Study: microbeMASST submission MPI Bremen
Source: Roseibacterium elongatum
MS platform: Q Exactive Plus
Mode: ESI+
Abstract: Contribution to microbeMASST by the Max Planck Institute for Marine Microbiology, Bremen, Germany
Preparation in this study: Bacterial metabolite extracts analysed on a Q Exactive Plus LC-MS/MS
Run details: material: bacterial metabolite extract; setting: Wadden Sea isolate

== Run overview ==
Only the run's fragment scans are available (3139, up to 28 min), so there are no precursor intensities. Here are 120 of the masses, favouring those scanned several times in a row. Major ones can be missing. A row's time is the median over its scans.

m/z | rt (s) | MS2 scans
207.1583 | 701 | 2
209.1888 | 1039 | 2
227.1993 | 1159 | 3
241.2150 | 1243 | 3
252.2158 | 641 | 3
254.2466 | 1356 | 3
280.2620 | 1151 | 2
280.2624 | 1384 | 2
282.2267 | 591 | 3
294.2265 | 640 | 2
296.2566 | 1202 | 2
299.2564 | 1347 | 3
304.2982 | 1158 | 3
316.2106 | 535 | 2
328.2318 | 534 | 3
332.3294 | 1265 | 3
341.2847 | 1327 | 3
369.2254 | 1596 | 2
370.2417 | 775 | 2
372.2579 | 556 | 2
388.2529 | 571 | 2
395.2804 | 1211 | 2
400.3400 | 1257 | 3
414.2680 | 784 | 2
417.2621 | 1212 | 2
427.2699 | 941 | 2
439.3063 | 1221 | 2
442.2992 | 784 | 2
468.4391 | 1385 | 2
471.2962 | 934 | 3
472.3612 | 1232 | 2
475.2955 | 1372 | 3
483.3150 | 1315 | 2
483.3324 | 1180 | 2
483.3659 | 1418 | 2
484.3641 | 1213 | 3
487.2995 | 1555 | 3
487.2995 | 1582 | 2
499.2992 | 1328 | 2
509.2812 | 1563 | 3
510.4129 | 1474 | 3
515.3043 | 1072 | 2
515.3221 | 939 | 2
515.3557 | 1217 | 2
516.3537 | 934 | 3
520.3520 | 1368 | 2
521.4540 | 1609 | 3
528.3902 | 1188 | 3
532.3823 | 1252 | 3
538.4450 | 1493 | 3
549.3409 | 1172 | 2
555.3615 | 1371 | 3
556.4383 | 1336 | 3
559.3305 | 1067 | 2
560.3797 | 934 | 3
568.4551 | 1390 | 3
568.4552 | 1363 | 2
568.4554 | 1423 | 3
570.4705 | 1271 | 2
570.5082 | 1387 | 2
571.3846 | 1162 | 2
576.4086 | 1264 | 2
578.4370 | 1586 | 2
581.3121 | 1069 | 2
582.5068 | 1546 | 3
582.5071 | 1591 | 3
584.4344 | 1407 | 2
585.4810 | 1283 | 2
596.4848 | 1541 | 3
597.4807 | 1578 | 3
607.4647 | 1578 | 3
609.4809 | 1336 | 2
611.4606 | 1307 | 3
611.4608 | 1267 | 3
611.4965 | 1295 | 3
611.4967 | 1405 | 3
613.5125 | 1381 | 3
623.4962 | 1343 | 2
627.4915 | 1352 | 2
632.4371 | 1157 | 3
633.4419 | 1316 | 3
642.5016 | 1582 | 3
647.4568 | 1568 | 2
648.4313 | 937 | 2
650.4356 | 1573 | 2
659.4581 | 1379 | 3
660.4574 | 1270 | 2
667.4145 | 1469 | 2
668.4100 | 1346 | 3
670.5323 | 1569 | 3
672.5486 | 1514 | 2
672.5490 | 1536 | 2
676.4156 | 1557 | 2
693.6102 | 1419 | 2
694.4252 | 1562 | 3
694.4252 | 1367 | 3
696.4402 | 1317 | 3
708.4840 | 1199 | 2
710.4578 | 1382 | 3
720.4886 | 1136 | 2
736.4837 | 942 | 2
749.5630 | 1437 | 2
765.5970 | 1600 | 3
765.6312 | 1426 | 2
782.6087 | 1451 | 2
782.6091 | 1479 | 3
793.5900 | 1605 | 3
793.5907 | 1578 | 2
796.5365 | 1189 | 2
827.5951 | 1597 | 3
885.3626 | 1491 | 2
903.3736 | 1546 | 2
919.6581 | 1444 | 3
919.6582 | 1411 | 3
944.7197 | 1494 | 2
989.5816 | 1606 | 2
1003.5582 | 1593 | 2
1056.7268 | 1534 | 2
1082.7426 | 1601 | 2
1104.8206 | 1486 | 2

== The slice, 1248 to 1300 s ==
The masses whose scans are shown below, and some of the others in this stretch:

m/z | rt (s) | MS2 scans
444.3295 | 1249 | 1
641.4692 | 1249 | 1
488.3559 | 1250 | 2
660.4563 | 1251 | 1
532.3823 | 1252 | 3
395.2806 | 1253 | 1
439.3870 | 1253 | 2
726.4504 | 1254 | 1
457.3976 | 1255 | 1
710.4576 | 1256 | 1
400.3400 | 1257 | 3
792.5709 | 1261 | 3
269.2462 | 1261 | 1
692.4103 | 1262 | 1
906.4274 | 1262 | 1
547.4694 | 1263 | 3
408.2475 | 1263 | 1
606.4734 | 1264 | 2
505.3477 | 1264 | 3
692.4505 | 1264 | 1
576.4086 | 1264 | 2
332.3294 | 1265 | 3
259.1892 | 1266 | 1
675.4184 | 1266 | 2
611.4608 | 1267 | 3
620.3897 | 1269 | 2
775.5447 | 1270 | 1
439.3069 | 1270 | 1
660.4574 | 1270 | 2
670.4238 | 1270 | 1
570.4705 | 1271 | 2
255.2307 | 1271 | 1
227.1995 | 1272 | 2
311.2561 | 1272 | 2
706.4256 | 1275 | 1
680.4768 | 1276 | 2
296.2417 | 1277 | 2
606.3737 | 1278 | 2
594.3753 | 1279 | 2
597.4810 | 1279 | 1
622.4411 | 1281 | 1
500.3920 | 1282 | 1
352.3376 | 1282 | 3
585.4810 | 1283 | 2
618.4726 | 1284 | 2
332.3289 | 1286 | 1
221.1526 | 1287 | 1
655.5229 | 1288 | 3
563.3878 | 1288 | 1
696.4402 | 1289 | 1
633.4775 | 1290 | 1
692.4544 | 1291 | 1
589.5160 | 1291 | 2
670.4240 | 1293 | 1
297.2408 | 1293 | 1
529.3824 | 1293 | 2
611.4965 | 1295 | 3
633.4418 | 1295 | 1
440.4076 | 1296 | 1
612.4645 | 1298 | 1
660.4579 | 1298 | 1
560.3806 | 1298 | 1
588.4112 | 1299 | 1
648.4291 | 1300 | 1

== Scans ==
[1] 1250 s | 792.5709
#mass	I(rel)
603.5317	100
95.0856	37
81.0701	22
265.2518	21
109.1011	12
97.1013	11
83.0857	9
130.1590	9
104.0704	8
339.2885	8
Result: [M+NH4]+ of PG 36:2, C42H79O10P (rule-based lipid annotation).
Peak assignments:
- 81.0701: C6H9+
- 83.0857: C6H11+
- 95.0856: C7H11+
- 97.1013: C7H13+
- 104.0704: C4H10NO2+
- 109.1011: C8H13+
- 130.1590: C8H20N+
- 265.2518: C18H33O+
- 339.2885: C21H39O3+
- 603.5317: C39H71O4+

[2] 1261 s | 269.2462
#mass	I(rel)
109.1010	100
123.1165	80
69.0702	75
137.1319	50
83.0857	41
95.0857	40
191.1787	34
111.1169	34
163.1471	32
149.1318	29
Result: Likely formula C17H32O2 ([M+H]+, ion C17H33O2+).
Peak assignments:
- 69.0702: C5H9+
- 83.0857: C6H11+ loss of C11H22O2
- 95.0857: C7H11+ loss of C10H22O2
- 109.1010: C8H13+ loss of C9H20O2
- 111.1169: C8H15+ loss of C9H18O2
- 137.1319: C10H17+ loss of C7H16O2
- 191.1787: C14H23+
Ranked candidates for C17H32O2 [M+H]+:
- CC(O)CC1C(C)(O)CCC2C(C)(C)CCCC21C 0.16
- other 0.84

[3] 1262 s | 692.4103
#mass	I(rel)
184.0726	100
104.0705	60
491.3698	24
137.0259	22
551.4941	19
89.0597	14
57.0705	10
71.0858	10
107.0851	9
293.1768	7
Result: Fragments with one fitting formula: 107.0851 C8H11+, 104.0705 C4H10NO2+, 89.0597 C4H9O2+, 71.0858 C5H11+, 57.0705 C4H9+. Formula: undetermined. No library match.

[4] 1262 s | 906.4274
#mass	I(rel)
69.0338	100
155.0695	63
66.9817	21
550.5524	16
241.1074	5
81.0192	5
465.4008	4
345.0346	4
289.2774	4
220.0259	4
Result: Ion formula probably C42H68NO20+.
Peak assignments:
- 69.0338: C4H5O+
- 155.0695: C8H11O3+
- 241.1074: C12H17O5+
Ranked candidates for C42H64O20 [M+NH4]+:
- COC1CC(OC2CCC3(C=O)C4CC(O)C5(C)C(C6=CC(=O)OC6)CCC5(O)C4CCC3(O)C2)OC(C)C1OC1OC(COC2OC(CO)C(O)C(O)C2O)C(O)C(O)C1O 0.10
- COC1CC(OC2CCC3(C(=O)O)C4CCC5(C)C(C6=CC(=O)OC6)CCC5(O)C4CCC3(O)C2)OC(C)C1OC1OC(COC2OC(CO)C(O)C(O)C2O)C(O)C(O)C1O 0.05
- COC1CC(OC2CCC3(C=O)C4CCC5(C)C(C6=CC(=O)OC6)C(O)CC5(O)C4CCC3(O)C2)OC(C)C1OC1OC(COC2OC(CO)C(O)C(O)C2O)C(O)C(O)C1O 0.05
- other 0.80

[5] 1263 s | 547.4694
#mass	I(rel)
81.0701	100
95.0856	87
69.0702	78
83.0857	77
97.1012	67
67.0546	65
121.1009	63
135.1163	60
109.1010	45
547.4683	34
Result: Likely formula C35H64O5 ([M+H-H2O]+, ion C35H63O4+). Class: Glycerolipids.
Peak assignments:
- 67.0546: C5H7+
- 69.0702: C5H9+
- 81.0701: C6H9+
- 83.0857: C6H11+
- 95.0856: C7H11+
- 97.1012: C7H13+
- 109.1010: C8H13+
- 121.1009: C9H13+
- 135.1163: C10H15+
- 547.4683: precursor

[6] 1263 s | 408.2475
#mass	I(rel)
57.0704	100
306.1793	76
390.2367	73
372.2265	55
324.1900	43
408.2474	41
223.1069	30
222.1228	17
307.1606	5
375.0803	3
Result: Ion formula probably C21H34N3O5+.
Peak assignments:
- 57.0704: C4H9+
- 222.1228: C11H16N3O2+ loss of C10H18O3
- 223.1069: C11H15N2O3+ loss of C10H19NO2
- 372.2265: C21H30N3O3+ loss of 2 H2O
- 390.2367: C21H32N3O4+ loss of H2O
- 408.2474: precursor

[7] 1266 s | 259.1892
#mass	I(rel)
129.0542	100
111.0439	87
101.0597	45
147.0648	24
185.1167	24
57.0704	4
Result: [M+H]+ of dibutyladipate (C14H26O4); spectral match. CCCCOC(=O)CCCCC(=O)OCCCC. (Fatty Acyls).
Peak assignments:
- 101.0597: C5H9O2+ (*C(=O)OCCCC)
- 111.0439: C6H7O2+
- 129.0542: C6H9O3+ loss of C8H18O
- 147.0648: C6H11O4+ loss of C8H16
- 185.1167: C10H17O3+ (*C(=O)CCCCC(=O)OCCCC)

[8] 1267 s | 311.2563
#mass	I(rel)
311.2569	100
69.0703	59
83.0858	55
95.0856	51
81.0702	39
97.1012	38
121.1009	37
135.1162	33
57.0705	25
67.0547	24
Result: Ion formula C19H35O3+; adduct and structure open. Class: Glycerolipids.
Peak assignments:
- 57.0705: C4H9+
- 67.0547: C5H7+
- 69.0703: C5H9+
- 81.0702: C6H9+
- 83.0858: C6H11+
- 95.0856: C7H11+
- 97.1012: C7H13+
- 121.1009: C9H13+ loss of C10H22O3
- 135.1162: C10H15+ loss of C9H20O3
- 311.2569: precursor

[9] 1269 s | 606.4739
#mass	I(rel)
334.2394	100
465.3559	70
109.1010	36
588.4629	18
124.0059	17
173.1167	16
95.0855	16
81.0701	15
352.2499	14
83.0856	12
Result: Likely formula C33H67NO6S ([M+H]+, ion C33H68NO6S+). Class: Fatty Acyls.
Peak assignments:
- 81.0701: C6H9+
- 83.0856: C6H11+
- 95.0855: C7H11+
- 109.1010: C8H13+
- 124.0059: C2H6NO3S+
- 173.1167: C9H17O3+
- 334.2394: C17H36NO3S+
- 352.2499: C17H38NO4S+
- 588.4629: C33H66NO5S+ loss of H2O
Ranked candidates for C33H67NO6S [M+H]+:
- CC(C)CCCCCCCCCCCC(O)C(=O)NC(CS(=O)(=O)O)C(O)CCCCCCCCCCCC(C)C (in silico) 0.07
- CCCCCCCCCCCCCCC(O)C(=O)NC(CS(=O)(=O)O)C(O)CCCCCCCCCCCCCC 0.04
- other 0.89

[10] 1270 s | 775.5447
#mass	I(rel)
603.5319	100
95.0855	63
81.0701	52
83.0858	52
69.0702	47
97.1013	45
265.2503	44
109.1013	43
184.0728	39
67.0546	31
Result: Fragments with one fitting formula: 109.1013 C8H13+, 97.1013 C7H13+, 95.0855 C7H11+, 83.0858 C6H11+, 81.0701 C6H9+, 69.0702 C5H9+, 67.0546 C5H7+. Formula: undetermined. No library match.

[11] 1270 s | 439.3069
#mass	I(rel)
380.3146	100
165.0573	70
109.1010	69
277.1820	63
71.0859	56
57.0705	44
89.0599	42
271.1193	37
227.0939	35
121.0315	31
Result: Fragments with one fitting formula: 109.1010 C8H13+, 89.0599 C4H9O2+, 71.0859 C5H11+, 57.0705 C4H9+. Formula: undetermined. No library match.

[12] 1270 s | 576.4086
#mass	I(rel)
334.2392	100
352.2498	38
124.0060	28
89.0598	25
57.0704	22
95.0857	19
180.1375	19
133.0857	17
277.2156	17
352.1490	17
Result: Ion formula probably C30H58NO9+. This scan alone may not settle the call. Much of the strong signal is not assigned to this ion.

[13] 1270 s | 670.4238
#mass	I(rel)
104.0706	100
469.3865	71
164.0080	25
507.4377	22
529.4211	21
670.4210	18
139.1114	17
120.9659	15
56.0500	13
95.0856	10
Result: Fragments with one fitting formula: 139.1114 C9H15O+, 104.0706 C4H10NO2+, 95.0856 C7H11+, 56.0500 C3H6N+. Ranked ion formulas (unconfirmed): C34H60N3O10+ 0.35. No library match.

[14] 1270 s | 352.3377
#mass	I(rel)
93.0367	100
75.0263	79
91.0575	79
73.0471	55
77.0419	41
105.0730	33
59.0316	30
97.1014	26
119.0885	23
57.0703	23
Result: Fragments with one fitting formula: 97.1014 C7H13+, 57.0703 C4H9+. Formula: undetermined. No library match.

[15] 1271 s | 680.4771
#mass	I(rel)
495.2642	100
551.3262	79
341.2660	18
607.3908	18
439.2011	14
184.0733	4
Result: Tentatively Tris(2,4-di-tert-butylphenyl)phosphate, CC(C)(C)c1ccc(OP(=O)(Oc2ccc(C(C)(C)C)cc2C(C)(C)C)Oc2ccc(C(C)(C)C)cc2C(C)(C)C)c(C(C)(C)C)c1 (C42H63O4P, [M+NH4]+). Class: Organic phosphoric acids and derivatives.
Peak assignments:
- 184.0733: C5H15NO4P+
- 439.2011: C26H32O4P+
- 495.2642: C30H40O4P+ loss of C12H27N
- 551.3262: C34H48O4P+ loss of C8H19N
- 607.3908: C38H56O4P+ loss of C4H11N
Ranked candidates for C42H63O4P [M+NH4]+:
- Tris(2,4-di-tert-butylphenyl)phosphate, CC(C)(C)c1ccc(OP(=O)(Oc2ccc(C(C)(C)C)cc2C(C)(C)C)Oc2ccc(C(C)(C)C)cc2C(C)(C)C)c(C(C)(C)C)c1 0.62
- other 0.38

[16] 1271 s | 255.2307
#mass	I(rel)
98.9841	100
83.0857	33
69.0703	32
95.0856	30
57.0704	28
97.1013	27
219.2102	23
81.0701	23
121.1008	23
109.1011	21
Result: Ion formula C16H31O2+; adduct and structure open.
Peak assignments:
- 57.0704: C4H9+ loss of C12H22O2
- 69.0703: C5H9+ loss of C11H22O2
- 81.0701: C6H9+ loss of C10H22O2
- 83.0857: C6H11+ loss of C10H20O2
- 95.0856: C7H11+ loss of C9H20O2
- 97.1013: C7H13+ loss of C9H18O2
- 109.1011: C8H13+ loss of C8H18O2
- 121.1008: C9H13+
- 219.2102: C16H27+ loss of 2 H2O

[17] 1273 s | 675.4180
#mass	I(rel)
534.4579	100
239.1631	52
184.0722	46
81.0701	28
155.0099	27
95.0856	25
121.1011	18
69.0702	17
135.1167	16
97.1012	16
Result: Fragments with one fitting formula: 135.1167 C10H15+, 121.1011 C9H13+, 97.1012 C7H13+, 95.0856 C7H11+, 81.0701 C6H9+, 69.0702 C5H9+. Formula: undetermined. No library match.

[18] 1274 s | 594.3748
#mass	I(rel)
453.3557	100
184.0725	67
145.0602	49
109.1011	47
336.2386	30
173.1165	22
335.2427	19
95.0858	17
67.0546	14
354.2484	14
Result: Ion formula probably C29H57NO9P+. Class: Glycerophospholipids.
Peak assignments:
- 67.0546: C5H7+
- 95.0858: C7H11+
- 109.1011: C8H13+
- 173.1165: C9H17O3+
- 184.0725: C5H15NO4P+
- 335.2427: C17H35O6+
- 336.2386: C16H34NO6+
- 453.3557: C27H49O5+ loss of C2H8NO4P

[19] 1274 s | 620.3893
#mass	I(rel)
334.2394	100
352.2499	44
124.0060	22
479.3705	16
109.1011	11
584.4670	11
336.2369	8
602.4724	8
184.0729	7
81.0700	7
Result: Ion formula C31H59NO9P+; adduct and structure open. This scan alone may not settle the call.

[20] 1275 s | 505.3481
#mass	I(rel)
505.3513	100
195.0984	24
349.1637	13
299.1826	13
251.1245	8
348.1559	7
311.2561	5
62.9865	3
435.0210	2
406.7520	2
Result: Likely formula C28H50O6 ([M+Na]+, ion C28H50NaO6+). This scan alone may not settle the call.
Peak assignments:
- 195.0984: C9H16NaO3+
- 251.1245: C12H20NaO4+
- 299.1826: C14H28NaO5+
- 311.2561: C17H36NaO3+ loss of C11H14O3
- 505.3513: precursor

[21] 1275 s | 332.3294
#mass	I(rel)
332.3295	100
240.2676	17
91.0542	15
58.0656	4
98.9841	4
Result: Benzyl-dimethyl-tetradecylammonium, CCCCCCCCCCCCCC[N+](C)(C)Cc1ccccc1 or a close isomer (C23H42N, [M]+). Class: Benzene and substituted derivatives.
Peak assignments:
- 58.0656: C3H8N+
- 91.0542: C7H7+
- 240.2676: C16H34N+ loss of C7H8
- 332.3295: precursor

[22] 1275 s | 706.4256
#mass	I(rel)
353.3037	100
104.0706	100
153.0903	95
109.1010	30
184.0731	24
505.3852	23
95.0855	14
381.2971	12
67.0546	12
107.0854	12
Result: Fragments with one fitting formula: 109.1010 C8H13+, 107.0854 C8H11+, 104.0706 C4H10NO2+, 95.0855 C7H11+, 67.0546 C5H7+. Formula: undetermined. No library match.

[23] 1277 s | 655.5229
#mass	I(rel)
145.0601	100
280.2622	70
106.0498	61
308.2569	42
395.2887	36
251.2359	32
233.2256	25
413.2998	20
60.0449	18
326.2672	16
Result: Likely formula C37H70N2O7 ([M+H]+, ion C37H71N2O7+).
Peak assignments:
- 60.0449: C2H6NO+
- 106.0498: C3H8NO3+
- 145.0601: C5H9N2O3+
- 233.2256: C17H29+
- 251.2359: C17H31O+
- 280.2622: C18H34NO+
- 308.2569: C19H34NO2+
- 395.2887: C22H39N2O4+
- 413.2998: C22H41N2O5+

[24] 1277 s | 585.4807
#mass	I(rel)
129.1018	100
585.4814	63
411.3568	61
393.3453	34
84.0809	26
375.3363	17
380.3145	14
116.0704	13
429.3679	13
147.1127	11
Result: Fragments with one fitting formula: 147.1127 C6H15N2O2+, 129.1018 C6H13N2O+, 116.0704 C5H10NO2+, 84.0809 C5H10N+. Formula: undetermined. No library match.

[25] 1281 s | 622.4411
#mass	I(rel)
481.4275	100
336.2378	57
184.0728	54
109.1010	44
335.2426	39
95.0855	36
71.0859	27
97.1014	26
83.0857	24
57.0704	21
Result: Ion formula C32H65NO8P+; adduct and structure open. Class: Glycerophospholipids.
Peak assignments:
- 57.0704: C4H9+
- 71.0859: C5H11+
- 83.0857: C6H11+
- 95.0855: C7H11+
- 97.1014: C7H13+
- 109.1010: C8H13+
- 184.0728: C5H15NO4P+

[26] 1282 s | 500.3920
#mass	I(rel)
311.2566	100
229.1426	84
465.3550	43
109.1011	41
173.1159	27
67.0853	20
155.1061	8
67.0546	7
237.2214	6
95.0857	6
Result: Likely formula C28H50O6 ([M+NH4]+, ion C28H54NO6+). Class: Glycerolipids.
Peak assignments:
- 67.0546: C5H7+
- 95.0857: C7H11+
- 109.1011: C8H13+
- 155.1061: C9H15O2+
- 229.1426: C12H21O4+
- 237.2214: C16H29O+
- 311.2566: C19H35O3+ loss of C9H19NO3
- 465.3550: C28H49O5+ loss of H2O + NH3

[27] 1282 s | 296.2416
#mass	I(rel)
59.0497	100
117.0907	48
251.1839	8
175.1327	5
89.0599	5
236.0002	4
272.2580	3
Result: Likely formula C14H30O5 ([M+NH4]+, ion C14H34NO5+).
Peak assignments:
- 59.0497: C3H7O+
- 89.0599: C4H9O2+
- 117.0907: C6H13O2+
Ranked candidates for C14H30O5 [M+NH4]+:
- CCOCC(C)OCC(C)OCC(C)OCC(C)O 0.27
- 2-[2-[2-(2-ethoxypropoxy)propoxy]propoxy]propan-1-ol, CCOC(C)COC(C)COC(C)COC(C)CO 0.08
- CCOCCCOCCCOCCCOCCCO (in silico) 0.03
- other 0.62

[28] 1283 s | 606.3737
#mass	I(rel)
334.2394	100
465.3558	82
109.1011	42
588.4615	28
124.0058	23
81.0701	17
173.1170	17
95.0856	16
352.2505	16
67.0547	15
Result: Ion formula probably C30H57NO9P+.
Peak assignments:
- 67.0547: C5H7+
- 81.0701: C6H9+
- 95.0856: C7H11+
- 109.1011: C8H13+
- 173.1170: C9H17O3+
- 465.3558: C28H49O5+ loss of C2H8NO4P

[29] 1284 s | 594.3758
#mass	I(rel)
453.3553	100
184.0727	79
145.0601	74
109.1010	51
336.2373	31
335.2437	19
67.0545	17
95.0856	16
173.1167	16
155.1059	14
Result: Ion formula probably C29H57NO9P+. Class: Glycerophospholipids.
Peak assignments:
- 67.0545: C5H7+
- 95.0856: C7H11+
- 109.1010: C8H13+
- 155.1059: C9H15O2+
- 173.1167: C9H17O3+
- 184.0727: C5H15NO4P+
- 335.2437: C17H35O6+
- 336.2373: C16H34NO6+
- 453.3553: C27H49O5+ loss of C2H8NO4P

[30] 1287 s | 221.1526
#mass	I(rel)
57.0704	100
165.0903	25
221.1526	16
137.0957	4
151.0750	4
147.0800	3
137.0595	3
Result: Ion formula C14H21O2+; adduct and structure open.
Peak assignments:
- 57.0704: C4H9+ loss of C10H12O2
- 137.0957: C9H13O+ loss of C5H8O
- 165.0903: C10H13O2+ loss of C4H8
- 221.1526: precursor

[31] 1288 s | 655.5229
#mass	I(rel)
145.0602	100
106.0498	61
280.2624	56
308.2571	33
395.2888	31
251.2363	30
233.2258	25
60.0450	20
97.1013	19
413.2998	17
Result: Likely formula C37H70N2O7 ([M+H]+, ion C37H71N2O7+).
Peak assignments:
- 60.0450: C2H6NO+
- 97.1013: C7H13+
- 106.0498: C3H8NO3+
- 145.0602: C5H9N2O3+
- 233.2258: C17H29+
- 251.2363: C17H31O+
- 280.2624: C18H34NO+
- 308.2571: C19H34NO2+
- 395.2888: C22H39N2O4+
- 413.2998: C22H41N2O5+

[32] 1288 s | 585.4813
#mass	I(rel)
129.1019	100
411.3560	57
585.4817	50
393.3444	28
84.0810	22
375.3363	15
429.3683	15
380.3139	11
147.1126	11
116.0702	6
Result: Fragments with one fitting formula: 147.1126 C6H15N2O2+, 129.1019 C6H13N2O+, 116.0702 C5H10NO2+, 84.0810 C5H10N+. Formula: undetermined. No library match.

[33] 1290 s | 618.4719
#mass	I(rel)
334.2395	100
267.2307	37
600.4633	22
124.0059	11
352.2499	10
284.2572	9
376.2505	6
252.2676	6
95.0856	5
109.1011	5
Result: Likely formula C34H67NO6S ([M+H]+, ion C34H68NO6S+). Class: Fatty Acyls.
Peak assignments:
- 95.0856: C7H11+
- 109.1011: C8H13+
- 124.0059: C2H6NO3S+
- 252.2676: C17H34N+
- 267.2307: C17H31O2+
- 284.2572: C17H34NO2+
- 334.2395: C17H36NO3S+
- 352.2499: C17H38NO4S+
- 376.2505: C19H38NO4S+
- 600.4633: C34H66NO5S+ loss of H2O
Ranked candidates for C34H67NO6S [M+H]+:
- CC(C)CCCCCCCCCCCC(=O)CC(=O)NC(CS(=O)(=O)O)C(O)CCCCCCCCCCCC(C)C (in silico) 0.10
- other 0.90

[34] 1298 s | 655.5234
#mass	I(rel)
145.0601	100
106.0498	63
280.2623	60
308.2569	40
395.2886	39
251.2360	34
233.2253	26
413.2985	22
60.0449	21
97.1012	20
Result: Likely formula C37H70N2O7 ([M+H]+, ion C37H71N2O7+).
Peak assignments:
- 60.0449: C2H6NO+
- 97.1012: C7H13+
- 106.0498: C3H8NO3+
- 145.0601: C5H9N2O3+
- 233.2253: C17H29+
- 251.2360: C17H31O+
- 280.2623: C18H34NO+
- 308.2569: C19H34NO2+
- 395.2886: C22H39N2O4+

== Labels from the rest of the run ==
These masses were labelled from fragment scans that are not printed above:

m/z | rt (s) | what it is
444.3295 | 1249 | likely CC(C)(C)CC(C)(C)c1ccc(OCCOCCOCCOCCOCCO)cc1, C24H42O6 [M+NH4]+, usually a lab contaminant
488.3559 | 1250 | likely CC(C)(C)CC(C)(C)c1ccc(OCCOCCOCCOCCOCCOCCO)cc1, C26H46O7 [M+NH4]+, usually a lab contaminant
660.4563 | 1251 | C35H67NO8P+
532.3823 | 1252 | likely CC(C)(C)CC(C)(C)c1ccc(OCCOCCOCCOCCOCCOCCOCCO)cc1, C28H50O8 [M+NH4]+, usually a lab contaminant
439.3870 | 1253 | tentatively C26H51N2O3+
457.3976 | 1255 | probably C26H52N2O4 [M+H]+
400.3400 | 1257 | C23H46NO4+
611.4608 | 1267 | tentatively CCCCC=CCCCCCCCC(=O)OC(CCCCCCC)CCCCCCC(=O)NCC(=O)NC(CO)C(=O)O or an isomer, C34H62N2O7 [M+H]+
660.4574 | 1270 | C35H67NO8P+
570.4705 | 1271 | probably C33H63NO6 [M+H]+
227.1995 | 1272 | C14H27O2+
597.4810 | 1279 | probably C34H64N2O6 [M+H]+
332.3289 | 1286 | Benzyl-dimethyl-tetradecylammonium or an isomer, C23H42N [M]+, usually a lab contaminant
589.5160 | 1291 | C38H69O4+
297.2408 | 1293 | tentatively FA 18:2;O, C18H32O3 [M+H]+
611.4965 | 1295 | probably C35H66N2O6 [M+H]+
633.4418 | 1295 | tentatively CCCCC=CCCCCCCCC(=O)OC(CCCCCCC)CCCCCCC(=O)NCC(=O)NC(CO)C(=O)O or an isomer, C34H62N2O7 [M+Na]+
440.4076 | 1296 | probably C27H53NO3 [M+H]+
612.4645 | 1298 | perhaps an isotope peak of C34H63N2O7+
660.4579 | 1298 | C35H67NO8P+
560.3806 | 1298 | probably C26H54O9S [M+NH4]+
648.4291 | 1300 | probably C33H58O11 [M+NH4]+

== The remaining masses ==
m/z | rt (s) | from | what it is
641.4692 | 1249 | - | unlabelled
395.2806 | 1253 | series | likely an ethoxylated polymer, one of a series with steps of C2H4O
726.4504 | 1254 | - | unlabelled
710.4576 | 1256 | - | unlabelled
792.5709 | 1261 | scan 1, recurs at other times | PG 36:2 or its isomer BMP, C42H79O10P [M+NH4]+ (perhaps background, or a peak's tail)
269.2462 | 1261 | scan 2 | probably C17H32O2 [M+H]+
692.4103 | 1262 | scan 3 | unlabelled
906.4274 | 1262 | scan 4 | tentatively C42H68NO20+
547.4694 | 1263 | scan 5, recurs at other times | probably C35H64O5 [M+H-H2O]+ (perhaps background, or a peak's tail)
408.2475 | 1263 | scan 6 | tentatively C21H34N3O5+
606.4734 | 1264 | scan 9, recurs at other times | probably C33H67NO6S [M+H]+ (perhaps background, or a peak's tail)
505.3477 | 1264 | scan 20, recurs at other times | probably C28H50O6 [M+Na]+ (perhaps background, or a peak's tail)
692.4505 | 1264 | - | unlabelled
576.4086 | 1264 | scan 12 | tentatively C30H58NO9+ (the spectrum may be mixed), in a PEG-type series, so probably a contaminant
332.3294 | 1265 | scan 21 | Benzyl-dimethyl-tetradecylammonium or an isomer, C23H42N [M]+, usually a lab contaminant
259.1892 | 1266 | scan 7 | putatively dibutyladipate, C14H26O4 [M+H]+, usually a lab contaminant
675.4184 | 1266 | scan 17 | unlabelled
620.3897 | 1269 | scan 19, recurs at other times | probably C31H59NO9P+ (perhaps background, or a peak's tail)
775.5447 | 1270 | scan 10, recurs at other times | unlabelled (perhaps background, or a peak's tail)
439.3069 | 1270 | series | likely an ethoxylated polymer, one of a series with steps of C2H4O
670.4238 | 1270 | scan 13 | unlabelled
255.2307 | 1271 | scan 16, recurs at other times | C16H31O2+ (perhaps background, or a peak's tail)
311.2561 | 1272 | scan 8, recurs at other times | C19H35O3+ (perhaps background, or a peak's tail)
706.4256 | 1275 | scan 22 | unlabelled
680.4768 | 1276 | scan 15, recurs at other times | tentatively Tris(2,4-di-tert-butylphenyl)phosphate, C42H63O4P [M+NH4]+, usually a lab contaminant (perhaps background, or a peak's tail)
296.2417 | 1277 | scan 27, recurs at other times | probably C14H30O5 [M+NH4]+ (perhaps background, or a peak's tail)
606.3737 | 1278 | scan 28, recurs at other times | tentatively C30H57NO9P+ (perhaps background, or a peak's tail)
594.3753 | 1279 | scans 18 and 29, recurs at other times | tentatively C29H57NO9P+ (perhaps background, or a peak's tail)
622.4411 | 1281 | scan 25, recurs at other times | C32H65NO8P+ (perhaps background, or a peak's tail)
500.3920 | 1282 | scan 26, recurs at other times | probably C28H50O6 [M+NH4]+ (perhaps background, or a peak's tail)
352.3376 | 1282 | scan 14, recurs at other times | unlabelled (perhaps background, or a peak's tail)
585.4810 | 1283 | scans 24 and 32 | unlabelled
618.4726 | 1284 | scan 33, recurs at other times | probably C34H67NO6S [M+H]+ (perhaps background, or a peak's tail)
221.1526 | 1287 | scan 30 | C14H21O2+
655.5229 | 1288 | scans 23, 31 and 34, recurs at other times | probably C37H70N2O7 [M+H]+ (perhaps background, or a peak's tail)
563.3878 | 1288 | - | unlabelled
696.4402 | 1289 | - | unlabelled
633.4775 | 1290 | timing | probably [M+Na]+ of the molecule that gives 611.4965 (C35H66N2O6)
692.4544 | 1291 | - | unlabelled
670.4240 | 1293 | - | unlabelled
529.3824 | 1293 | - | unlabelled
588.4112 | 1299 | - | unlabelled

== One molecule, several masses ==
- At 1295 s, 2 masses probably come from one molecule, C35H66N2O6: 611.4965 [M+H]+ and 633.4775 [M+Na]+.